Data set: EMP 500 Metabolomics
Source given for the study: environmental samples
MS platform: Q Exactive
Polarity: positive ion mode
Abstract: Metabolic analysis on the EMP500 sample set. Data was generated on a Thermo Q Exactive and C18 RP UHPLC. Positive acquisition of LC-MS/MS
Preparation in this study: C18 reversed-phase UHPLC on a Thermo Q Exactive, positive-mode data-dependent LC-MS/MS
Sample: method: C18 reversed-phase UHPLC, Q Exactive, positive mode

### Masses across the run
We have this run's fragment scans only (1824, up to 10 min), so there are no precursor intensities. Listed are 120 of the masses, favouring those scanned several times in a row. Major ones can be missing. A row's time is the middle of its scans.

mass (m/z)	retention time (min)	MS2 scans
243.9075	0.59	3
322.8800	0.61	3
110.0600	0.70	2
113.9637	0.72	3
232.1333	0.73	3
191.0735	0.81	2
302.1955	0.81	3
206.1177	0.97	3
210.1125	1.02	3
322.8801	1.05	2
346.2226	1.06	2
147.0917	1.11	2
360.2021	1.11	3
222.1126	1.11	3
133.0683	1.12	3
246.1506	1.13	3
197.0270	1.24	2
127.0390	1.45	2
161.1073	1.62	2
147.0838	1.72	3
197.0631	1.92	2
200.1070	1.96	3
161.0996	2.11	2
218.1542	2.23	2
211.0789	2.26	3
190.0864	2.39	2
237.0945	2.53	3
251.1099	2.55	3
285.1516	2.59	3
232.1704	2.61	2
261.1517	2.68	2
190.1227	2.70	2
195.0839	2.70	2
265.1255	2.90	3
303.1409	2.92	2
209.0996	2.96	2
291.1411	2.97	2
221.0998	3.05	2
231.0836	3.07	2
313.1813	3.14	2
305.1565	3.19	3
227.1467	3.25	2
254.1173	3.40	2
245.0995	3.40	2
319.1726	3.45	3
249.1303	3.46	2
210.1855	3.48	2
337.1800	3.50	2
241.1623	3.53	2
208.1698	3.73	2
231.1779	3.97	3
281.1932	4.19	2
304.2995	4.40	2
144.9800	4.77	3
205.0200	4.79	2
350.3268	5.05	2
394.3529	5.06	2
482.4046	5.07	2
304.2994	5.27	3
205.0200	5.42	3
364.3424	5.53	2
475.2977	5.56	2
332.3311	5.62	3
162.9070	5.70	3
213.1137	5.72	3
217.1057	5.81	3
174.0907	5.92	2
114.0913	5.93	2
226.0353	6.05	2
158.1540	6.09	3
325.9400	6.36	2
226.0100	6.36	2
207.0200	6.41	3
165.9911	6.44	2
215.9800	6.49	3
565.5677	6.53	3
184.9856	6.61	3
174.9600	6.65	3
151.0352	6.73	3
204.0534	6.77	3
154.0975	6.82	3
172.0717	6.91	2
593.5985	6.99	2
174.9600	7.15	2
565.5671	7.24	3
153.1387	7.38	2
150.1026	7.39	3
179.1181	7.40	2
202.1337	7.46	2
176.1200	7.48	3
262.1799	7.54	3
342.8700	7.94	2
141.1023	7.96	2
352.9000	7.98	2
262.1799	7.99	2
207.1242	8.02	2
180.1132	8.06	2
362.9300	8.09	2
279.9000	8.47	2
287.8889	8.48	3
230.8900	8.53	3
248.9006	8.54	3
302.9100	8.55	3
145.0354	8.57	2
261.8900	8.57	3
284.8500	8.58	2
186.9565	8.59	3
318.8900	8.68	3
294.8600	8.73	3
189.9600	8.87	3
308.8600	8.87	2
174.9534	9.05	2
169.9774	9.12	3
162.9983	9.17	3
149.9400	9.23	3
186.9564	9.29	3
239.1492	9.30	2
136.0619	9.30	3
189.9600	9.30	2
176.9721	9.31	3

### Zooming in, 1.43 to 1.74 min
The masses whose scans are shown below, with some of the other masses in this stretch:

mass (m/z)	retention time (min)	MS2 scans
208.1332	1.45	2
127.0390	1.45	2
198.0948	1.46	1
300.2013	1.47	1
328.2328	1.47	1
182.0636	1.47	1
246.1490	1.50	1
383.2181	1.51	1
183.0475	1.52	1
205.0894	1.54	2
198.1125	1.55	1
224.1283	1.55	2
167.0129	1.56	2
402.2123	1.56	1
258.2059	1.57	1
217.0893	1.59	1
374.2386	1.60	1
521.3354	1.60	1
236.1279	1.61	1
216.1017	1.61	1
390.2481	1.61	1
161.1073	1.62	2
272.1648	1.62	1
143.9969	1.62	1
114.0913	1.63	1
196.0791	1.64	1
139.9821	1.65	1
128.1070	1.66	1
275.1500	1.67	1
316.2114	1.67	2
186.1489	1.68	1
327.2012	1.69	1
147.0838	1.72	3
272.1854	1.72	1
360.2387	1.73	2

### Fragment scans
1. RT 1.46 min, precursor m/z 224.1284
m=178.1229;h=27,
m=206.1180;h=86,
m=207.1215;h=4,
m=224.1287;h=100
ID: Composition C12H18NO3+; not identified further.
Peak assignments: 178.1229 = C11H16NO+; 206.1180 = C12H16NO2+; 224.1287 = C12H18NO3+ precursor

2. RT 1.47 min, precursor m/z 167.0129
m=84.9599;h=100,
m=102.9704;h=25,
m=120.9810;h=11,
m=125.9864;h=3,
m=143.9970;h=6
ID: Probably not a sample metabolite as such: calcium adduct ion, CaC5H7N2O2+.

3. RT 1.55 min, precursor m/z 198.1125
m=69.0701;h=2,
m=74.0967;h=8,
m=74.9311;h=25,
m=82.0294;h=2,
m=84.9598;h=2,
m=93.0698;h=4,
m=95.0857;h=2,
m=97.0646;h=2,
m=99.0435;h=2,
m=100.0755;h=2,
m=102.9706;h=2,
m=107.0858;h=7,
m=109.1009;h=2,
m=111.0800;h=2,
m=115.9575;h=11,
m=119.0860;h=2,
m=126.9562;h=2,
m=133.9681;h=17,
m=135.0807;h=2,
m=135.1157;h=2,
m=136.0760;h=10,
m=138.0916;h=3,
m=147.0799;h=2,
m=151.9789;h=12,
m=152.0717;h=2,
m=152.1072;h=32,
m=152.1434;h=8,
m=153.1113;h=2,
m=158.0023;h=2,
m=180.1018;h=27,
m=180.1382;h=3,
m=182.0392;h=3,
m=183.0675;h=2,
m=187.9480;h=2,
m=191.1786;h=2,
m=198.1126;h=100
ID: Composition C10H16NO3+; not identified further.
Peak assignments: 69.0701 = C5H9+; 74.0967 = C4H12N+; 82.0294 = C4H4NO+; 93.0698 = C7H9+; 95.0857 = C7H11+; 97.0646 = C6H9O+; 99.0435 = C5H7O2+; 100.0755 = C5H10NO+; 107.0858 = C8H11+; 109.1009 = C8H13+; 111.0800 = C7H11O+; 119.0860 = C9H11+; 135.0807 = C9H11O+; 136.0760 = C8H10NO+; 138.0916 = C8H12NO+; 152.0717 = C8H10NO2+; 152.1072 = C9H14NO+; 180.1018 = C10H14NO2+; 198.1126 = C10H16NO3+ precursor

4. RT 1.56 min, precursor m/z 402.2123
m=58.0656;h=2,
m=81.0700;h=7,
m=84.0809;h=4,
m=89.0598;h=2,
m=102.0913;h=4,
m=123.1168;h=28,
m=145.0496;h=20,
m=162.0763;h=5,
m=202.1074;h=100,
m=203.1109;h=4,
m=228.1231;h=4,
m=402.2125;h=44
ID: Ion C19H32NO8+, likely [M+H]+ of C19H31NO8; structure open. Likely class: Carboxylic acids and derivatives.
Peak assignments: 81.0700 = C6H9+; 84.0809 = C5H10N+; 123.1168 = C9H15+; 145.0496 = C6H9O4+; 162.0763 = C6H12NO4+; 202.1074 = C9H16NO4+; 228.1231 = C11H18NO4+; 402.2125 = C19H32NO8+ precursor
Candidates for C19H31NO8 [M+H]+, with the chance of each: CC1(C)CC(OC(=O)CCC(=O)O)CC(C)(C)N1CCOC(=O)CCC(=O)O (in silico) (22%); other (78%)

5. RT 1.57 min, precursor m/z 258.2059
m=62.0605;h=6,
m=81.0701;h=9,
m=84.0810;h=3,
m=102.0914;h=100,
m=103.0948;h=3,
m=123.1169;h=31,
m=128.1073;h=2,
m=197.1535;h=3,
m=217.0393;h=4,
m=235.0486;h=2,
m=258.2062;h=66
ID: Ion C14H28NO3+, likely [M+H]+ of C14H27NO3; structure open.
Peak assignments: 62.0605 = C2H8NO+; 81.0701 = C6H9+; 102.0914 = C5H12NO+; 123.1169 = C9H15+; 258.2062 = C14H28NO3+ precursor
Candidates for C14H27NO3 [M+H]+, with the chance of each: CCC(=O)OC1CC(C)(C)N(CCO)C(C)(C)C1 (in silico) (6%); CCOC(=O)C1CC(C)(C)N(CCO)C(C)(C)C1 (6%); other (88%)

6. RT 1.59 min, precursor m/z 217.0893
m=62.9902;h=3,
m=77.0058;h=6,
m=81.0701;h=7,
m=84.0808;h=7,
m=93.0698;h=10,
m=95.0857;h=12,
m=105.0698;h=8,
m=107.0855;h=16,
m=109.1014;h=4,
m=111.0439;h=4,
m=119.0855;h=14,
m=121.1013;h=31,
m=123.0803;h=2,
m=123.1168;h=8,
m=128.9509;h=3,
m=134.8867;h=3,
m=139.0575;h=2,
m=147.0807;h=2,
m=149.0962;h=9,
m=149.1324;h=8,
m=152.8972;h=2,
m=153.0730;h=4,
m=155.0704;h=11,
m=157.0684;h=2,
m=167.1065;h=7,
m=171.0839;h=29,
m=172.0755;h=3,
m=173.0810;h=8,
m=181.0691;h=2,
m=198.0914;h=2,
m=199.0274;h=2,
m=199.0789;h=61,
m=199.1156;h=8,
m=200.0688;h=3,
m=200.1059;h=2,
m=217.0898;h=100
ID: Mass differences fit H2O to 199.0789, CH2O2 to 171.0839. Small ions: 123.1168 C9H15+, 121.1013 C9H13+, 109.1014 C8H13+, 107.0855 C8H11+, 95.0857 C7H11+, 93.0698 C7H9+, 81.0701 C6H9+. No confident formula. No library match.

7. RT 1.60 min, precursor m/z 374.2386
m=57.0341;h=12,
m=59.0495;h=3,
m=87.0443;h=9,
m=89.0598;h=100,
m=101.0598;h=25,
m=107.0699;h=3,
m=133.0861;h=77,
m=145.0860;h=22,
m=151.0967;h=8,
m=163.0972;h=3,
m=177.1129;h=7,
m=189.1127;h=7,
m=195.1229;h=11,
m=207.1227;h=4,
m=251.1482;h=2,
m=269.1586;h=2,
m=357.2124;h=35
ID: Tentatively 1,3-bis[2-[2-(2-hydroxyethoxy)ethoxy]ethoxy]propan-2-ol, OCCOCCOCCOCC(O)COCCOCCOCCO or a related isomer (C15H32O9, [M+NH4]+). Likely class: Glycerolipids.
Peak assignments: 57.0341 = C3H5O+; 87.0443 = C4H7O2+; 89.0598 = C4H9O2+; 101.0598 = C5H9O2+; 133.0861 = C6H13O3+; 145.0860 = C7H13O3+; 151.0967 = C6H15O4+; 177.1129 = C8H17O4+; 189.1127 = C9H17O4+; 195.1229 = C8H19O5+; 357.2124 = C15H33O9+
Candidates for C15H32O9 [M+NH4]+, with the chance of each: 1,3-bis[2-[2-(2-hydroxyethoxy)ethoxy]ethoxy]propan-2-ol, OCCOCCOCCOCC(O)COCCOCCOCCO (32%); OCCOCCOCC(COCCOCCO)OCCOCCO (7%); OCCOCCOCCOCCOCCOCCOCC(O)CO (4%); other (57%)

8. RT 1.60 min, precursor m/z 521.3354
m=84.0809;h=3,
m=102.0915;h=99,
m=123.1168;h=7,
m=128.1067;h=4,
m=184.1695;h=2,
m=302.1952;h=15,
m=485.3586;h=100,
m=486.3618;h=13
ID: Tentative composition C30H46N2NaO4+. This ion alone may not settle the call. Some main peaks are unassigned, so the spectrum may be mixed.

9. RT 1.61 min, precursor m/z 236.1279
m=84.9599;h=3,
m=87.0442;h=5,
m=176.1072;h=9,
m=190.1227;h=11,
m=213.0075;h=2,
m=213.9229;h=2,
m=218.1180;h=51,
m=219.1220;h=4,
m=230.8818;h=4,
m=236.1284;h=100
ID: Ion C13H18NO3+, likely [M+H]+ of C13H17NO3; structure open.
Peak assignments: 87.0442 = C4H7O2+; 176.1072 = C11H14NO+; 190.1227 = C12H16NO+; 218.1180 = C13H16NO2+; 236.1284 = C13H18NO3+ precursor

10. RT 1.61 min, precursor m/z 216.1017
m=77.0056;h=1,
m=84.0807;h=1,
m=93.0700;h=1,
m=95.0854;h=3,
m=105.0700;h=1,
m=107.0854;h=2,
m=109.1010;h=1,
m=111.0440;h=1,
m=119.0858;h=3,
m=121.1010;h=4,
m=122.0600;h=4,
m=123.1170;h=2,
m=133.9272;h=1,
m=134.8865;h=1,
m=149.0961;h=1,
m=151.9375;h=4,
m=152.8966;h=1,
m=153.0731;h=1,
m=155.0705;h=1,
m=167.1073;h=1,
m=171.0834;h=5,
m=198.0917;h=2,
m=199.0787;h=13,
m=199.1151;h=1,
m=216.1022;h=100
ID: Ion C13H14NO2+, likely [M+H]+ of C13H13NO2; structure open.

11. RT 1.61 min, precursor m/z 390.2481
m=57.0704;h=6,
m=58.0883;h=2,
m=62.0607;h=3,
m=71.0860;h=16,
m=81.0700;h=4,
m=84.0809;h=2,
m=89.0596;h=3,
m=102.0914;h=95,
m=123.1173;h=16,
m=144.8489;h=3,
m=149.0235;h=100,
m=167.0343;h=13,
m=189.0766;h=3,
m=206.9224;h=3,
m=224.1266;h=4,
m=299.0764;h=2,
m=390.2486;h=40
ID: Ion C19H36NO7+, likely [M+H]+ of C19H35NO7; structure open.
Peak assignments: 57.0704 = C4H9+; 71.0860 = C5H11+; 81.0700 = C6H9+; 102.0914 = C5H12NO+; 123.1173 = C9H15+; 149.0235 = C8H5O3+; 167.0343 = C8H7O4+; 390.2486 = C19H36NO7+ precursor
Candidates for C19H35NO7 [M+H]+, with the chance of each: CC1(C)CC(OC(=O)CCC(=O)OCCOCCO)CC(C)(C)N1CCO (in silico) (16%); other (84%)

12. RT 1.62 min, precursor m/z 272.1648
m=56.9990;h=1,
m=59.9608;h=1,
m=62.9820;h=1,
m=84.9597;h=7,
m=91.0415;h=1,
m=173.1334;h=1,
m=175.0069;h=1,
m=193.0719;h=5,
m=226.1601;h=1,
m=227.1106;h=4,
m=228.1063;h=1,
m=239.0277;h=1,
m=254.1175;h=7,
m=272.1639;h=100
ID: Tentative composition C17H22NO2+. This scan alone may not settle the call.

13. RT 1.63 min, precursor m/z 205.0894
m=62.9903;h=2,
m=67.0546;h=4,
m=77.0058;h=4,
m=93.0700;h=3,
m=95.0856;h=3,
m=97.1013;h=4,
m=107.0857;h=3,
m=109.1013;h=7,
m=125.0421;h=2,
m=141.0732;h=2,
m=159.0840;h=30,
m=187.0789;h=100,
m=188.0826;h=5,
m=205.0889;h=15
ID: Ion C9H17O3S+, likely [M+H]+ of C9H16O3S; structure open.
Peak assignments: 97.1013 = C7H13+; 109.1013 = C8H13+; 159.0840 = C8H15OS+; 187.0789 = C9H15O2S+; 205.0889 = C9H17O3S+ precursor

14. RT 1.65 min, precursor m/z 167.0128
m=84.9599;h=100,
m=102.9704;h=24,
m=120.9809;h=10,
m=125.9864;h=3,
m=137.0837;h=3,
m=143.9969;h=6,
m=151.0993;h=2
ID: Likely inorganic or metal-containing ion.

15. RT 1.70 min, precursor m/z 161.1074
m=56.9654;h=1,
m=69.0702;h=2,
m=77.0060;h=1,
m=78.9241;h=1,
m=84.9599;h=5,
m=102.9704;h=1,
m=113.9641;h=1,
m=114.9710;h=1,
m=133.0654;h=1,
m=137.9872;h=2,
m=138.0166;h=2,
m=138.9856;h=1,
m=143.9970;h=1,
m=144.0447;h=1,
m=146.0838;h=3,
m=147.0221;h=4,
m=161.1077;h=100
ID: Tentative composition C10H13N2+. This ion alone may not settle the call.

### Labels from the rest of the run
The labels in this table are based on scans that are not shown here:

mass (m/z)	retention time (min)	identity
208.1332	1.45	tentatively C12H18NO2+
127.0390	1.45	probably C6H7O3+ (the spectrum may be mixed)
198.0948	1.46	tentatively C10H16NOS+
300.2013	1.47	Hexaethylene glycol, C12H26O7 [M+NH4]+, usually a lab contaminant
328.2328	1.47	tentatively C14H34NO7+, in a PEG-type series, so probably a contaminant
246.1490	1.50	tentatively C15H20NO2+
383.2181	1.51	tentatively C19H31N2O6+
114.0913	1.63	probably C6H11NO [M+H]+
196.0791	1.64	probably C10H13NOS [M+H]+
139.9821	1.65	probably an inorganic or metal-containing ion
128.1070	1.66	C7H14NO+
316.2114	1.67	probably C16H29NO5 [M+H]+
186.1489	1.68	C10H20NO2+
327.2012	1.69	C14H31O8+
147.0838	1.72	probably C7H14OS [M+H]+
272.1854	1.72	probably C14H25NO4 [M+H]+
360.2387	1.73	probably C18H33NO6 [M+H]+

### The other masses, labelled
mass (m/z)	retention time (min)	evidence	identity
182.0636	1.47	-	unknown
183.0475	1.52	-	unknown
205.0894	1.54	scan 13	probably C9H16O3S [M+H]+
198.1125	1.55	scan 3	C10H16NO3+
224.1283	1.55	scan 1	C12H18NO3+
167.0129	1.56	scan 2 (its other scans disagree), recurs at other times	probably a calcium adduct ion (perhaps background, or a peak's tail)
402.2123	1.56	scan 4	probably C19H31NO8 [M+H]+
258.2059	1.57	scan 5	probably C14H27NO3 [M+H]+
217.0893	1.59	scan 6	unknown
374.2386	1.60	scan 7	tentatively 1,3-bis[2-[2-(2-hydroxyethoxy)ethoxy]ethoxy]propan-2-ol or an isomer, C15H32O9 [M+NH4]+, usually a lab contaminant
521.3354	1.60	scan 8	tentatively C30H46N2NaO4+ (the spectrum may be mixed)
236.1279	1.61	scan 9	probably C13H17NO3 [M+H]+
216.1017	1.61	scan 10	probably C13H13NO2 [M+H]+
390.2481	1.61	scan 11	probably C19H35NO7 [M+H]+
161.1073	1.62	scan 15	tentatively C10H13N2+
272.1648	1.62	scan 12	tentatively C17H22NO2+
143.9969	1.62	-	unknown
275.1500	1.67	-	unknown